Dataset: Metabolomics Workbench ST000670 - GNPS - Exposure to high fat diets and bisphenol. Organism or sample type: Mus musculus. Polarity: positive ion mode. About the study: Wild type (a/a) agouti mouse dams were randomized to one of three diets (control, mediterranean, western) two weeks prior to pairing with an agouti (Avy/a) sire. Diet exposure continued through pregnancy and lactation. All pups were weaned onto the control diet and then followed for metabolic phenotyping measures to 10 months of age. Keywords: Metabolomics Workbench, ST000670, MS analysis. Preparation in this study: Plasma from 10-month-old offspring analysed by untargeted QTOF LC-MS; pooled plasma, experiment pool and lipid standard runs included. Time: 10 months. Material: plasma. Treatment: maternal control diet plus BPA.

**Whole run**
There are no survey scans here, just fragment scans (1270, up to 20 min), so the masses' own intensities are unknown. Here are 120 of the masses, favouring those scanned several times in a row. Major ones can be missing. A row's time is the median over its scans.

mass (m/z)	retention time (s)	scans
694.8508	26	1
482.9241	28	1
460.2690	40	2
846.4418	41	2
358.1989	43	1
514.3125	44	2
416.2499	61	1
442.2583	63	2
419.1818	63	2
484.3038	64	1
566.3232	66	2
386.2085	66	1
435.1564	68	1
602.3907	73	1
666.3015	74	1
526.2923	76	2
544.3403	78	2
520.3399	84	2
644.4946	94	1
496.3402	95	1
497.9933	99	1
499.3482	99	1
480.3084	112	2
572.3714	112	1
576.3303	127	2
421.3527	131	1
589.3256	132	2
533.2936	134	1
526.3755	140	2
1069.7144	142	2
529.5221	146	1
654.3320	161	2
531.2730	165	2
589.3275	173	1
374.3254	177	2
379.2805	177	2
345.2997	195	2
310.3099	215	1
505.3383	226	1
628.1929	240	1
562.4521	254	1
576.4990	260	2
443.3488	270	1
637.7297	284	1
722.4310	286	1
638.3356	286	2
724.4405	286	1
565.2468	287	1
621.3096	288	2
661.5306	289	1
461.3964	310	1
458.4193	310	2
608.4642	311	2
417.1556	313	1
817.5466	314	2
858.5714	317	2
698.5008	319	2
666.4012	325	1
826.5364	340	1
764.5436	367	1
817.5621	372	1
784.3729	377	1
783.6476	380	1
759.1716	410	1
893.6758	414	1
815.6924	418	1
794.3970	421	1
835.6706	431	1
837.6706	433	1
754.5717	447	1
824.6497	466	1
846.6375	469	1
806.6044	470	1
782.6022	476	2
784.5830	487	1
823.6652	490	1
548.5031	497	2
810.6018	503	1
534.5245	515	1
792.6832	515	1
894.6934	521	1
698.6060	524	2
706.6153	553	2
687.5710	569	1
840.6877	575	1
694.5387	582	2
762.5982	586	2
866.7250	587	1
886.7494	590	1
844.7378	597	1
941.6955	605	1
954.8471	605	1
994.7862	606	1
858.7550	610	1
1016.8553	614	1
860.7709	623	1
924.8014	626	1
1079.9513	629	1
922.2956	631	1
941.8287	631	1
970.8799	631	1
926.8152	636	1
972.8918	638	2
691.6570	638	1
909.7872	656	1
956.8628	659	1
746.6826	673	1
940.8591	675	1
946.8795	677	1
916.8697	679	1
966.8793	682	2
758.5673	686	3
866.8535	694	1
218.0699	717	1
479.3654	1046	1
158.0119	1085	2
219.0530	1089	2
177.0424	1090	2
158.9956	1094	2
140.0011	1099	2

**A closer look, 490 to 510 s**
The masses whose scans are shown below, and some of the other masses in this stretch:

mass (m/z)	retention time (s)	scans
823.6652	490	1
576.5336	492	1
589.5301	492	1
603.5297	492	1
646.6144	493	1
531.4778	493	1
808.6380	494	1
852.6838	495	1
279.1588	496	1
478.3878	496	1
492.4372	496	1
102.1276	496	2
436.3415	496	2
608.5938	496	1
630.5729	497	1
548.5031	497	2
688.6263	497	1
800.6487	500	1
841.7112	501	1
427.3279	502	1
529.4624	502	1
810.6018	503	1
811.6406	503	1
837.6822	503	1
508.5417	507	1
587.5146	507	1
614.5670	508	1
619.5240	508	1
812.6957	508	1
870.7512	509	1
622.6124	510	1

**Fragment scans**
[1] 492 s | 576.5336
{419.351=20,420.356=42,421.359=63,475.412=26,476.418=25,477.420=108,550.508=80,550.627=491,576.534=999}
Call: Ion formula probably C37H70NO3+. A better scan would help confirm this.

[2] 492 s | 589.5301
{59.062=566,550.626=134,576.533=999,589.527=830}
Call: Ion formula C37H69N2O3+; adduct and structure open. Another ion of the same compound would help confirm this. Some main peaks are unassigned, so the spectrum may be mixed.

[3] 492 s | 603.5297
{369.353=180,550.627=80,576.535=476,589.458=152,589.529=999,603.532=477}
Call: Likely inorganic or metal-containing ion.

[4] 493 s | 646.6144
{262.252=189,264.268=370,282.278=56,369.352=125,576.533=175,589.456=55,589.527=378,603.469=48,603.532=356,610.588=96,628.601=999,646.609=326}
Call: Level 3: Cer 42:3;O2 | C42H79NO3 | [M+H]+.
Fragment ions:
- 262.252 C18H32N+
- 264.268 C18H34N+
- 282.278 C18H36NO+
- 576.533 C37H70NO3+ (loss of C5H10)
- 610.588 C42H76NO+ (loss of 2 H2O)
- 628.601 C42H78NO2+ (loss of H2O)
- 646.609 precursor

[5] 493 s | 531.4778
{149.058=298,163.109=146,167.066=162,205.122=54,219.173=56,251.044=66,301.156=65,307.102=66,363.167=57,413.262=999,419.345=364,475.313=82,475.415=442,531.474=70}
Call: Ion formula probably C35H63O3+. A better scan would help confirm this. Some main peaks are unassigned, so the spectrum may be mixed.

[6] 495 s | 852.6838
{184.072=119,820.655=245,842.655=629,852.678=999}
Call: Ion formula probably C50H95NO7P+. A better scan would help confirm this.

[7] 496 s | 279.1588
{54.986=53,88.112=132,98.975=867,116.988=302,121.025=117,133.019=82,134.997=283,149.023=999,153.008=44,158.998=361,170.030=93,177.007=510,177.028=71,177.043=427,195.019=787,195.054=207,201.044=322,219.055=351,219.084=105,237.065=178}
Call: Likely formula C16H22O4 ([M+H]+, ion C16H23O4+). Some main peaks are unassigned, so the spectrum may be mixed.

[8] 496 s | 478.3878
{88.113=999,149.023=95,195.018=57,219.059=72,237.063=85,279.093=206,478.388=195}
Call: Ion formula probably C29H52NO4+. Likely class: Steroids and steroid derivatives. A better scan would help confirm this.
Fragment ions:
- 88.113 C5H14N+
- 149.023 C8H5O3+
- 478.388 precursor

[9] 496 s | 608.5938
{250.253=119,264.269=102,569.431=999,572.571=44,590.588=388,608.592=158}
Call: Ion formula probably C39H78NO3+. A better scan would help confirm this. Some main peaks are unassigned, so the spectrum may be mixed.

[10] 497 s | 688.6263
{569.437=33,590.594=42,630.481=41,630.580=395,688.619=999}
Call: Likely the lipid Cer 42:1;O3 (C42H83NO4, [M+Na]+). Another ion of the same compound would help confirm this.

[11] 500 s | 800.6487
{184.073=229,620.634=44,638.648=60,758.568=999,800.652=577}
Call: Ion formula probably C46H91NO7P+. Some main peaks are unassigned, so the spectrum may be mixed.

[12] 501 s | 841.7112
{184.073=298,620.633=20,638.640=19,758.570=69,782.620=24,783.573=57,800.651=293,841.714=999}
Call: SM 44:2;O2, C49H97N2O6P, [M+H]+; sphingomyelin by its class-specific fragments.
Fragment ions:
- 184.073 C5H15NO4P+
- 620.633 C41H82NO2+
- 638.640 C41H84NO3+
- 841.714 precursor

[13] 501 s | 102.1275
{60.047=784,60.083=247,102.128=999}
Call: Ion formula probably C6H16N+.

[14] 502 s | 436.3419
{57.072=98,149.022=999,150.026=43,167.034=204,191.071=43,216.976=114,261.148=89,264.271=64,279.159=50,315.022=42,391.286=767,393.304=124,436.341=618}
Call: Likely formula C26H42O4 ([M+NH4]+, ion C26H46NO4+). Likely class: Benzene and substituted derivatives.
Fragment ions:
- 149.022 C8H5O3+
- 167.034 C8H7O4+
- 191.071 C11H11O3+
- 279.159 C16H23O4+
- 391.286 C24H39O4+ (loss of C2H7N)
- 436.341 precursor

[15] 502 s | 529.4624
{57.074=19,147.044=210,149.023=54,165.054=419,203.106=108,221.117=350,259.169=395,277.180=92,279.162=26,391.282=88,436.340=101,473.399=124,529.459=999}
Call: [M+H]+ of C35H60O3; a weak lead is CCCCCCCCCCCCCCCCCCOC(=O)C=Cc1cc(C(C)(C)C)c(O)c(C(C)(C)C)c1 or something close to it.
Fragment ions:
- 147.044 C9H7O2+
- 149.023 C8H5O3+
- 165.054 C9H9O3+
- 203.106 C13H15O2+
- 221.117 C13H17O3+
- 259.169 C17H23O2+
- 277.180 C17H25O3+
- 473.399 C31H53O3+ (loss of C4H8)
- 529.459 precursor

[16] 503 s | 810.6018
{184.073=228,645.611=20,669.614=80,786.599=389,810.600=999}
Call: phosphatidylcholine; PC 38:4; C46H84NO8P; [M+H]+.
Fragment ions:
- 184.073 C5H15NO4P+
- 669.614 C45H81O3+
- 810.600 precursor

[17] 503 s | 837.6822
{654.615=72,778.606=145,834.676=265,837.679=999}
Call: Ion formula C47H95N2NaO6P+; adduct and structure open.

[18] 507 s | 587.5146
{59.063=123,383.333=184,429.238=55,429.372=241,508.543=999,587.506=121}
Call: Ion formula probably C37H67N2O3+. Another ion of the same compound would help confirm this. Some main peaks are unassigned, so the spectrum may be mixed.

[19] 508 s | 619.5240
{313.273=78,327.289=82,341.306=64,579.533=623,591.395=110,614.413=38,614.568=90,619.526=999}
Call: Ion formula probably C37H72NaO5+.
Fragment ions:
- 313.273 C19H37O3+
- 327.289 C20H39O3+
- 341.306 C21H41O3+
- 619.526 precursor

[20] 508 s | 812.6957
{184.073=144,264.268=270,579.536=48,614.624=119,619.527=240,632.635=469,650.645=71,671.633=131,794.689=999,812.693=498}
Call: Ion formula C48H94NO8+; adduct and structure open. Likely class: Sphingolipids.
Fragment ions:
- 264.268 C18H34N+
- 579.536 C37H71O4+
- 614.624 C42H80NO+
- 632.635 C42H82NO2+
- 650.645 C42H84NO3+
- 671.633 C45H83O3+
- 794.689 C48H92NO7+ (loss of H2O)
- 812.693 precursor

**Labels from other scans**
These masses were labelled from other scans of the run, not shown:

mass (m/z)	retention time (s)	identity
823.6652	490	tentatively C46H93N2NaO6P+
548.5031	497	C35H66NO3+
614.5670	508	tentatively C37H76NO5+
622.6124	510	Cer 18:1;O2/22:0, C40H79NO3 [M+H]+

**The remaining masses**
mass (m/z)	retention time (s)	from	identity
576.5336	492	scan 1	tentatively C37H70NO3+
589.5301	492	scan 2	probably C37H69N2O3+ (the spectrum may be mixed)
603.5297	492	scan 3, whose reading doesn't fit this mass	unknown
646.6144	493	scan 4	Cer 42:3;O2, C42H79NO3 [M+H]+
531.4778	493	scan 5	tentatively C35H63O3+ (the spectrum may be mixed)
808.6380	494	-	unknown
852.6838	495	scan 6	tentatively C50H95NO7P+
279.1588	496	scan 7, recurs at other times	probably C16H22O4 [M+H]+ (the spectrum may be mixed) (perhaps background, or a peak's tail)
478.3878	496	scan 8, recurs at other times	tentatively C29H52NO4+ (perhaps background, or a peak's tail)
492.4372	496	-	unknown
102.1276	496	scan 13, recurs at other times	tentatively C6H16N+ (perhaps background, or a peak's tail)
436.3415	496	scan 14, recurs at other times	probably C26H42O4 [M+NH4]+ (perhaps background, or a peak's tail)
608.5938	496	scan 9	tentatively C39H78NO3+ (the spectrum may be mixed)
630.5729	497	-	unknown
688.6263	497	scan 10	likely Cer 42:1;O3, C42H83NO4 [M+Na]+
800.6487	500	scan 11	tentatively C46H91NO7P+ (the spectrum may be mixed)
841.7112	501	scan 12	SM 44:2;O2, C49H97N2O6P [M+H]+
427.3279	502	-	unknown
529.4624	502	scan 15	tentatively CCCCCCCCCCCCCCCCCCOC(=O)C=Cc1cc(C(C)(C)C)c(O)c(C(C)(C)C)c1 or an isomer, C35H60O3 [M+H]+, usually a lab contaminant
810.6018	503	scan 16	PC 38:4, C46H84NO8P [M+H]+
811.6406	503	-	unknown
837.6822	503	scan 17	probably C47H95N2NaO6P+
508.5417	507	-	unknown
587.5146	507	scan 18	tentatively C37H67N2O3+ (the spectrum may be mixed)
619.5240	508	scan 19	tentatively C37H72NaO5+
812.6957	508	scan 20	C48H94NO8+
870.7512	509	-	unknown